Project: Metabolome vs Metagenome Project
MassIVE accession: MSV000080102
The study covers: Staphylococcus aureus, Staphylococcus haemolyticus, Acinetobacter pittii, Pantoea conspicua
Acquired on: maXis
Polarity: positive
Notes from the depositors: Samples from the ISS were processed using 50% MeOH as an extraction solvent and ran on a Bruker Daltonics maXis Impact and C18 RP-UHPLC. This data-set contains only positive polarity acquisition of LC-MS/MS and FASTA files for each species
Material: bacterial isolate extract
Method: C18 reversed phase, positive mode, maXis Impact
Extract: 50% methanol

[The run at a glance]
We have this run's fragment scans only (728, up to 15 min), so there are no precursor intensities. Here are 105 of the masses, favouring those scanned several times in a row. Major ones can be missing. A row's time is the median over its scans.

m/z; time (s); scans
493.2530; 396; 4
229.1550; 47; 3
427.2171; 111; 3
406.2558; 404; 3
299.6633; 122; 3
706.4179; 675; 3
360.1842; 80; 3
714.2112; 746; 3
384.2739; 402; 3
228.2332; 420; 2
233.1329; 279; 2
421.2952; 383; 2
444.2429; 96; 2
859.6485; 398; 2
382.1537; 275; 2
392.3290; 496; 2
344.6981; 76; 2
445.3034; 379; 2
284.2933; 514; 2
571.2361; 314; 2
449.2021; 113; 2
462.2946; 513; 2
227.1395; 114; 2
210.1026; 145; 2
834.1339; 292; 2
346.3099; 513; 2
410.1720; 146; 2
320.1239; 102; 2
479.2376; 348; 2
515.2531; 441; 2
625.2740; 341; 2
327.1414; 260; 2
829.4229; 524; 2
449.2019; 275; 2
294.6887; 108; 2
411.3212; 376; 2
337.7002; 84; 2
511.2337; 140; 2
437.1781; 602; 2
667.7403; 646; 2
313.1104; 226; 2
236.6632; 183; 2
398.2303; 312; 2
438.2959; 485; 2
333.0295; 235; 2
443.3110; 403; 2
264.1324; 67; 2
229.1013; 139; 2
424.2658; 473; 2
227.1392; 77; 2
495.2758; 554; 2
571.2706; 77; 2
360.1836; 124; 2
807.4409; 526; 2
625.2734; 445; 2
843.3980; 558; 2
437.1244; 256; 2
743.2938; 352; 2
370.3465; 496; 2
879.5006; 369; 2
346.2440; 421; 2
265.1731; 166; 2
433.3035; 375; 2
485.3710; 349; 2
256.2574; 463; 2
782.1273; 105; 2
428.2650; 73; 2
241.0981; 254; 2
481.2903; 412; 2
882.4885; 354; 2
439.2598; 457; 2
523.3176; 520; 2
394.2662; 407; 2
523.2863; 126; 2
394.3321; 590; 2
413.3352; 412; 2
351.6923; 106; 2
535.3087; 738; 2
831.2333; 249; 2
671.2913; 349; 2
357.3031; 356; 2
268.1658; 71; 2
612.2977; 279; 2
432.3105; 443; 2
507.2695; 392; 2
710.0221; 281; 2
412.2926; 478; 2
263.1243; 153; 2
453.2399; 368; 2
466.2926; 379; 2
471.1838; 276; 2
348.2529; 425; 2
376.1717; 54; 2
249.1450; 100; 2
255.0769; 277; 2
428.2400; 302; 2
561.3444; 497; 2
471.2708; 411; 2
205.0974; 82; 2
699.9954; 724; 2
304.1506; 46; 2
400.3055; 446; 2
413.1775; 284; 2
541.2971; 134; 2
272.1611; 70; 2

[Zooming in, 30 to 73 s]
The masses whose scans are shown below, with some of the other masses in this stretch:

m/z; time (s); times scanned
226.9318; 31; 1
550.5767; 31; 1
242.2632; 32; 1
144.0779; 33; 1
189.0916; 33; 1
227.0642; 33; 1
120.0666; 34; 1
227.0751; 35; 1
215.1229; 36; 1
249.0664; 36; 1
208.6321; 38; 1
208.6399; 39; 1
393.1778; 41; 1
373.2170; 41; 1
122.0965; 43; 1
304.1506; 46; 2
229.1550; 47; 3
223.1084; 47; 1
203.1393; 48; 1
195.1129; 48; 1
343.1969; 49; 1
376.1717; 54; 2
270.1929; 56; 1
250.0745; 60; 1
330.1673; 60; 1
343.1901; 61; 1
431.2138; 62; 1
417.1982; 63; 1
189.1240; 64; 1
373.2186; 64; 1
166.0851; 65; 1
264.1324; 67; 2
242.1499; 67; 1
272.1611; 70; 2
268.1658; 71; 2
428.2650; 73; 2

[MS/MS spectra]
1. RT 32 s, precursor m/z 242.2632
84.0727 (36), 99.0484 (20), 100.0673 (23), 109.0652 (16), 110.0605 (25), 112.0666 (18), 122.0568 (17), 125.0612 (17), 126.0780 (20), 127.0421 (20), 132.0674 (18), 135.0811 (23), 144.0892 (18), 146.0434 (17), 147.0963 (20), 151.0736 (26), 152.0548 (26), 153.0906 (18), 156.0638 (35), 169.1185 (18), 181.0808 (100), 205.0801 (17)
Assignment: No formula scored well. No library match.

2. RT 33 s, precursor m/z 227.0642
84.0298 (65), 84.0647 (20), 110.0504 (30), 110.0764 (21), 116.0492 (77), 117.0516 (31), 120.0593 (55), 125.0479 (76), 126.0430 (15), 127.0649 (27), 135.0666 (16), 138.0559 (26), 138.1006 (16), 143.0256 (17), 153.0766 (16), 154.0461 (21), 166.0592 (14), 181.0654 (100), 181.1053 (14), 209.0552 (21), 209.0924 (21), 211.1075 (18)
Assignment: Fragments with one fitting formula: 116.0492 C8H6N+. No formula scored well. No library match.

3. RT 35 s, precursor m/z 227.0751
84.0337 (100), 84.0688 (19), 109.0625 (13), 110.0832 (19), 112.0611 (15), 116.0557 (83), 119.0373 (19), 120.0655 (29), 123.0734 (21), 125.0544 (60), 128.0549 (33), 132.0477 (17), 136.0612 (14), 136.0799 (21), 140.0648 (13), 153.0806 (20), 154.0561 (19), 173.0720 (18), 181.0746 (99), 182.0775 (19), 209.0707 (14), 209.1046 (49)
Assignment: Fragments with one fitting formula: 120.0655 C4H10NO3+. No formula scored well. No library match.

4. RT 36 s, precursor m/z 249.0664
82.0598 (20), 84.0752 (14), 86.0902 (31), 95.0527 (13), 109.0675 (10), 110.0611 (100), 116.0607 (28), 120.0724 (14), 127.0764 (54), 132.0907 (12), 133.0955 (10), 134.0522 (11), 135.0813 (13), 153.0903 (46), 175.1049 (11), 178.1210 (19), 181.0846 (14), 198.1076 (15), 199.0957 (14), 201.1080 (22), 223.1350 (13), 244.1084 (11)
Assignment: No formula scored well. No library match.

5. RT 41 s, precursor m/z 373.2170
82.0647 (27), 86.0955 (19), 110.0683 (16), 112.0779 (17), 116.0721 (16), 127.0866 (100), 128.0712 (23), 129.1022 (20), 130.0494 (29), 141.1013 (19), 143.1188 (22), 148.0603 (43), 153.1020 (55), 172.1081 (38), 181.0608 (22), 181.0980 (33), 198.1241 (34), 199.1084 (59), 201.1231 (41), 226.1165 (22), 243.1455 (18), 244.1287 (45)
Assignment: Fragments with one fitting formula: 153.1020 C8H13N2O+, 130.0494 C5H8NO3+, 129.1022 C6H13N2O+, 128.0712 C6H10NO2+, 127.0866 C6H11N2O+, 86.0955 C5H12N+, 82.0647 C5H8N+. Commonly read as 86.0955 (leucine or isoleucine immonium), though other structures fit. No formula scored well. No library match.

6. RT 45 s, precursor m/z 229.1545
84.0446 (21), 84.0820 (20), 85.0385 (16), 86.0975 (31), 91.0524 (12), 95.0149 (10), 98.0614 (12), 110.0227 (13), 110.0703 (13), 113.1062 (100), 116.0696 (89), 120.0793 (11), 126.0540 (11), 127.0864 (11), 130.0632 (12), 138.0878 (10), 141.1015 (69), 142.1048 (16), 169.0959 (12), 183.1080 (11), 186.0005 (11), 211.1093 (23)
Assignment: Likely formula C11H20N2O3 ([M+H]+, ion C11H21N2O3+).
Annotated peaks: 84.0446 = C4H6NO+ | 85.0385 = C3H5N2O+ | 110.0227 = C5H4NO2+ | 113.1062 = C6H13N2+ | 116.0696 = C5H10NO2+ | 126.0540 = C6H8NO2+ | 127.0864 = C6H11N2O+ | 141.1015 = C7H13N2O+ | 169.0959 = C8H13N2O2+

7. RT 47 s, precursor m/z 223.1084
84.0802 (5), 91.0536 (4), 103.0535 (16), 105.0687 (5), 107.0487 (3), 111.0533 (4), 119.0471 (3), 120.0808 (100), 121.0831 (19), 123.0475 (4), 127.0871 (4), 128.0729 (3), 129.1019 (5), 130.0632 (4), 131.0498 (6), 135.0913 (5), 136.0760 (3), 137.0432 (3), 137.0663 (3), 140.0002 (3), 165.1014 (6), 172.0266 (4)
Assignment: Likely formula C11H14N2O3 ([M+H]+, ion C11H15N2O3+). Likely class: Carboxylic acids and derivatives.
Annotated peaks: 84.0802 = C5H10N+ | 91.0536 = C7H7+ | 103.0535 = C8H7+ | 105.0687 = C8H9+ | 120.0808 = C8H10N+ | 127.0871 = C6H11N2O+ | 135.0913 = C8H11N2+ | 165.1014 = C9H13N2O+
Ranked candidates for C11H14N2O3 [M+H]+: 0.26 Glycyl-phenylalanine, NCC(=O)NC(Cc1ccccc1)C(=O)O | 0.05 2-(methylcarbamoylamino)-3-phenylpropanoic acid, CNC(=O)NC(Cc1ccccc1)C(=O)O | 0.69 none of these

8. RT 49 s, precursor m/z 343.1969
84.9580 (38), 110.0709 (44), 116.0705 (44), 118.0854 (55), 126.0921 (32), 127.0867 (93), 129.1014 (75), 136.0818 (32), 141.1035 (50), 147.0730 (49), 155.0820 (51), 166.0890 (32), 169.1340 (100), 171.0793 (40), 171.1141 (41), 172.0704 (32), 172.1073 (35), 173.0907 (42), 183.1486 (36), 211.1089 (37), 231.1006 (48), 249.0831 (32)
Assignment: Fragments with one fitting formula: 172.0704 C6H10N3O3+, 169.1340 C9H17N2O+, 127.0867 C6H11N2O+, 118.0854 C5H12NO2+, 116.0705 C5H10NO2+. Formula candidates: C15H27N4O5+, score 0.09. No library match.

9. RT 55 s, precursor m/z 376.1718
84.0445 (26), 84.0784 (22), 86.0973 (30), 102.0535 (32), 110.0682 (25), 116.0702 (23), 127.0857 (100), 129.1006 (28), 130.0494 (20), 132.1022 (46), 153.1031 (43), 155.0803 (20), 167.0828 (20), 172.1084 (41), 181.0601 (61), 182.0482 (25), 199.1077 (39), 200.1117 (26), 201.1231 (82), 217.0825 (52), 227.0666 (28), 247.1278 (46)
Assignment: Likely formula C15H25N3O8 ([M+H]+, ion C15H26N3O8+).
Annotated peaks: 84.0445 = C4H6NO+ | 116.0702 = C5H10NO2+ | 127.0857 = C6H11N2O+ | 130.0494 = C5H8NO3+ | 132.1022 = C6H14NO2+ | 155.0803 = C7H11N2O2+ | 172.1084 = C7H14N3O2+ | 181.0601 = C8H9N2O3+ | 199.1077 = C9H15N2O3+ | 201.1231 = C9H17N2O3+ | 217.0825 = C8H13N2O5+ | 227.0666 = C9H11N2O5+ | 247.1278 = C10H19N2O5+

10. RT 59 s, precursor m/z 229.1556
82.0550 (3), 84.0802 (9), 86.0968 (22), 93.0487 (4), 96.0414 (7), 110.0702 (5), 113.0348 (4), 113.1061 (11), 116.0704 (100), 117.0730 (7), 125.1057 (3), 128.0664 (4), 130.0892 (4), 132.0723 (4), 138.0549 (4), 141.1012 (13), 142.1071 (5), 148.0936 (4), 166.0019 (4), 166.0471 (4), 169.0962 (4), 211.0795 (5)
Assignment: Likely formula C11H20N2O3 ([M+H]+, ion C11H21N2O3+).
Annotated peaks: 84.0802 = C5H10N+ | 86.0968 = C5H12N+ | 113.0348 = C4H5N2O2+ | 113.1061 = C6H13N2+ | 116.0704 = C5H10NO2+ | 141.1012 = C7H13N2O+

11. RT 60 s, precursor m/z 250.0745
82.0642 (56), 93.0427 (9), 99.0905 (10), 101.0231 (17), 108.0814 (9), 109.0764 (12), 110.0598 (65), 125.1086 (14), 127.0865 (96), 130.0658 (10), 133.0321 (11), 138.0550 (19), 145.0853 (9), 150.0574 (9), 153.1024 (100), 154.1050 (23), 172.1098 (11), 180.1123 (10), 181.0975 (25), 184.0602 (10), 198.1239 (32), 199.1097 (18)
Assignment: Likely formula C9H15NO5S ([M+H]+, ion C9H16NO5S+). Much of the strong signal is not assigned to this ion.

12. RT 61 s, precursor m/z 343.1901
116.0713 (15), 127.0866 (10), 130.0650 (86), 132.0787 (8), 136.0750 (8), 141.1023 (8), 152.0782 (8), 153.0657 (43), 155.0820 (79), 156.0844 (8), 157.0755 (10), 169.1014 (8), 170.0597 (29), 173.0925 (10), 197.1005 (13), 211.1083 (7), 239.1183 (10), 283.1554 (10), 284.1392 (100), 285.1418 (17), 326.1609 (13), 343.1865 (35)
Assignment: [M+H]+ of C17H22N6O2; a weak lead is NC(N)=NCCCC1NC(=O)C(Cc2c[nH]c3ccccc23)NC1=O or something close to it. Likely class: Indoles and derivatives.
Annotated peaks: 127.0866 = C6H11N2O+ | 130.0650 = C9H8N+ | 136.0750 = C8H10NO+ | 141.1023 = C7H13N2O+ | 153.0657 = C7H9N2O2+ | 155.0820 = C7H11N2O2+ | 157.0755 = C10H9N2+ | 169.1014 = C13H13+ | 170.0597 = C11H8NO+ | 239.1183 = C15H15N2O+ | 283.1554 = C16H19N4O+ | 284.1392 = C16H18N3O2+ | 326.1609 = C17H20N5O2+ | 343.1865 = C17H23N6O2+ (precursor)

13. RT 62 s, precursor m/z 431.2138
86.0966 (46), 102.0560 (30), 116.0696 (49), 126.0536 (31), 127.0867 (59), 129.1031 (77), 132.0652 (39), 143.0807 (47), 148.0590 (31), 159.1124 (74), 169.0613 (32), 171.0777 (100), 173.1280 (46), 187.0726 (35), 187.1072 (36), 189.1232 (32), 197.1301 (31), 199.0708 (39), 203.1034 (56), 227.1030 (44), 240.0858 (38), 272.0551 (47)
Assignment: Best ion formula, uncertain: C18H31N4O8+. The call may need more than this one scan.
Annotated peaks: 86.0966 = C5H12N+ | 116.0696 = C5H10NO2+ | 127.0867 = C6H11N2O+ | 132.0652 = C5H10NO3+ | 143.0807 = C6H11N2O2+ | 159.1124 = C7H15N2O2+ | 169.0613 = C7H9N2O3+ | 171.0777 = C10H9N3+• | 173.1280 = C8H17N2O2+ | 187.0726 = C10H9N3O+• | 187.1072 = C8H15N2O3+ | 189.1232 = C8H17N2O3+ | 199.0708 = C8H11N2O4+ | 227.1030 = C10H15N2O4+ | 240.0858 = C11H14NO5+

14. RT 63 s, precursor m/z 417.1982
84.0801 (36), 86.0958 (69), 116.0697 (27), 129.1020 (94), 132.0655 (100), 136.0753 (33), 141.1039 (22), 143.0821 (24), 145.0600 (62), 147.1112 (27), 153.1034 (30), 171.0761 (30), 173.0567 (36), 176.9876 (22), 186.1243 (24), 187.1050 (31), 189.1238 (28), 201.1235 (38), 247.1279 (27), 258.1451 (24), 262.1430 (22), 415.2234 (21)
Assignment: Best ion formula, uncertain: C17H29N4O8+.
Annotated peaks: 84.0801 = C5H10N+ | 86.0958 = C5H12N+ | 116.0697 = C5H10NO2+ | 129.1020 = C6H13N2O+ | 132.0655 = C5H10NO3+ | 136.0753 = C8H10NO+ | 143.0821 = C6H11N2O2+ | 145.0600 = C5H9N2O3+ | 171.0761 = C7H11N2O3+ | 189.1238 = C8H17N2O3+ | 201.1235 = C9H17N2O3+ | 247.1279 = C10H19N2O5+ | 258.1451 = C11H20N3O4+ | 262.1430 = C15H20NO3+
Ranked candidates for C17H28N4O8 [M+H]+: 0.13 CCC(C)C(NC(=O)C(CC(=O)O)NC(=O)CN)C(=O)N1CC(O)CC1C(=O)O (in silico) | 0.87 none of these

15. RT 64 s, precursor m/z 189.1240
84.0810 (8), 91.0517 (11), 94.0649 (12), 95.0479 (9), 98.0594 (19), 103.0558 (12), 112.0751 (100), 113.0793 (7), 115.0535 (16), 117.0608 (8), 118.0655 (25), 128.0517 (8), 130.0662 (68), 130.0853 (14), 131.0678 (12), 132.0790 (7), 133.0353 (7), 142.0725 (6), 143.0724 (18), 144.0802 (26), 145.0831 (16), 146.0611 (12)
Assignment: Best ion formula, uncertain: C8H17N2O3+. Much of the strong signal is not assigned to this ion.

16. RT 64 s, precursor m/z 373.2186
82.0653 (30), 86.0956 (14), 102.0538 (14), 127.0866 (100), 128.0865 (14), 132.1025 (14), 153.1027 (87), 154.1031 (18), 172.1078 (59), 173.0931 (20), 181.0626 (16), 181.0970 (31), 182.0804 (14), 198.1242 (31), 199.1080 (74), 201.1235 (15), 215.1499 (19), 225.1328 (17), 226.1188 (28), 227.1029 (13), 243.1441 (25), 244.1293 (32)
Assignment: Fragments with one fitting formula: 153.1027 C8H13N2O+, 132.1025 C6H14NO2+, 127.0866 C6H11N2O+, 102.0538 C4H8NO2+, 86.0956 C5H12N+, 82.0653 C5H8N+. No formula scored well. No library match.

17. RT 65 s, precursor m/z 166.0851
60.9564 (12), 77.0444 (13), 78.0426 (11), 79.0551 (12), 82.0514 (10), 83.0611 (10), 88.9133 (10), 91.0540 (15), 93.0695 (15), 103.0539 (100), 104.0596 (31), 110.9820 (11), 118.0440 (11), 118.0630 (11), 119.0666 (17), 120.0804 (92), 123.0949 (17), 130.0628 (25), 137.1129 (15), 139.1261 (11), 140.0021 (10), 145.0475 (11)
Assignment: Best ion formula, uncertain: C9H12NO2+. A better scan would help confirm this.

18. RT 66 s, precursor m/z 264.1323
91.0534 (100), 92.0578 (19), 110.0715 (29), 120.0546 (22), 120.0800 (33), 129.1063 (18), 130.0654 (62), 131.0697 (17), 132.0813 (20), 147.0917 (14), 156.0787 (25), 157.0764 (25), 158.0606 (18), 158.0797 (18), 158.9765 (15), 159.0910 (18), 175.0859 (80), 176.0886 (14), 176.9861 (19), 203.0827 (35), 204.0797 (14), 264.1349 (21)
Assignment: Fragments with one fitting formula: 159.0910 C10H11N2+, 120.0800 C8H10N+, 120.0546 C6H6N3+, 91.0534 C7H7+. Commonly read as 159.0910 (tryptophan immonium), 120.0800 (phenylalanine immonium), 91.0534 (benzyl or tropylium), though other structures fit. No formula scored well. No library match.

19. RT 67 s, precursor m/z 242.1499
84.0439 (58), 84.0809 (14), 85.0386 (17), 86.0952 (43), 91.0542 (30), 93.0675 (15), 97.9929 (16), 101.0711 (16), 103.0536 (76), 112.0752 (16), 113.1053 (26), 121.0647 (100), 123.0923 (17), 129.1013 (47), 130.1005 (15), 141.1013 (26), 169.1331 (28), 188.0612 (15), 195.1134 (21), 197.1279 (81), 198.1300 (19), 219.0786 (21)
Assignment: Best ion formula, uncertain: C11H20N3O3+.
Annotated peaks: 84.0439 = C4H6NO+ | 84.0809 = C5H10N+ | 85.0386 = C3H5N2O+ | 86.0952 = C5H12N+ | 91.0542 = C7H7+ | 101.0711 = C4H9N2O+ | 103.0536 = C8H7+ | 112.0752 = C6H10NO+ | 121.0647 = C8H9O+ | 123.0923 = C7H11N2+ | 129.1013 = C6H13N2O+ | 141.1013 = C7H13N2O+ | 169.1331 = C9H17N2O+ | 195.1134 = C10H15N2O2+ | 197.1279 = C10H17N2O2+
Ranked candidates for C11H19N3O3 [M+H]+: 0.14 CC(C)CC1NC(=O)C(CCC(N)=O)NC1=O | 0.04 CC(C)CC(NC(=O)C1CCC(=O)N1)C(N)=O | 0.82 none of these

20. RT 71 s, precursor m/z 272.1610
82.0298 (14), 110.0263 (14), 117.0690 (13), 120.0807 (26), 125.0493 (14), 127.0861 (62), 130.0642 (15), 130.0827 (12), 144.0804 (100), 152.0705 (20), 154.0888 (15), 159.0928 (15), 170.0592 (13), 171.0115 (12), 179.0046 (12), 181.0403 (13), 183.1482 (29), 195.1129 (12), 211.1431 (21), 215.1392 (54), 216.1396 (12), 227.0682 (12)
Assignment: Fragments with one fitting formula: 152.0705 C8H10NO2+, 120.0807 C8H10N+, 117.0690 C9H9+. Commonly read as 120.0807 (phenylalanine immonium), though other structures fit. Formula candidates: C12H22N3O4+, score 0.38. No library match.

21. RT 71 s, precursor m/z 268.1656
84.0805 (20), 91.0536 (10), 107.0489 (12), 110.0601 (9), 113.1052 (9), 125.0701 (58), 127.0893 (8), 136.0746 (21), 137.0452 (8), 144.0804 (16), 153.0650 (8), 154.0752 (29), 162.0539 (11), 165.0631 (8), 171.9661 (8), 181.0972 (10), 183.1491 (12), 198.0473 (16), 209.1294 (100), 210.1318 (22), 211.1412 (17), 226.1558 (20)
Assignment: Best ion formula, uncertain: C13H22N3O3+.

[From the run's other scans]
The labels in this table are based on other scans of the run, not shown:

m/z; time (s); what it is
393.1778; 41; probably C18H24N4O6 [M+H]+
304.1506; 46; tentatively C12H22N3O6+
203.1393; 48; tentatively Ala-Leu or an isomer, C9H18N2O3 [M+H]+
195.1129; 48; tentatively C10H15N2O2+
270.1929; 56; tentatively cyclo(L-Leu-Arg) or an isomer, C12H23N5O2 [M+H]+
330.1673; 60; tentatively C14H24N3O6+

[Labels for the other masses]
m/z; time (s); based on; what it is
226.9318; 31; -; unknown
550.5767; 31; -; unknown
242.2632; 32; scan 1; unknown
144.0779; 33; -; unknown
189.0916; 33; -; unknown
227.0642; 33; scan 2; unknown
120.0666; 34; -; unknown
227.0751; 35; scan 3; unknown
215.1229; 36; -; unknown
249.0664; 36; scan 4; unknown
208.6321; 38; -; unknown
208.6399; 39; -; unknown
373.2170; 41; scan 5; unknown
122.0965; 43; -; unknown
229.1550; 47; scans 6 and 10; probably C11H20N2O3 [M+H]+
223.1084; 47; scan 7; probably C11H14N2O3 [M+H]+
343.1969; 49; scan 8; unknown
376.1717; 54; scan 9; probably C15H25N3O8 [M+H]+
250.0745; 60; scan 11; probably C9H15NO5S [M+H]+ (the spectrum may be mixed)
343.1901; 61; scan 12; tentatively NC(N)=NCCCC1NC(=O)C(Cc2c[nH]c3ccccc23)NC1=O or an isomer, C17H22N6O2 [M+H]+
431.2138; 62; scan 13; tentatively C18H31N4O8+
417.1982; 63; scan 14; tentatively C17H29N4O8+
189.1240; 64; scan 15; tentatively C8H17N2O3+ (the spectrum may be mixed)
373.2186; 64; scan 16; unknown
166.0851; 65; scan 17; tentatively C9H12NO2+
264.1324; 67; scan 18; unknown
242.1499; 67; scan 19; tentatively C11H20N3O3+
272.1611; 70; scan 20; unknown
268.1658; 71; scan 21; tentatively C13H22N3O3+
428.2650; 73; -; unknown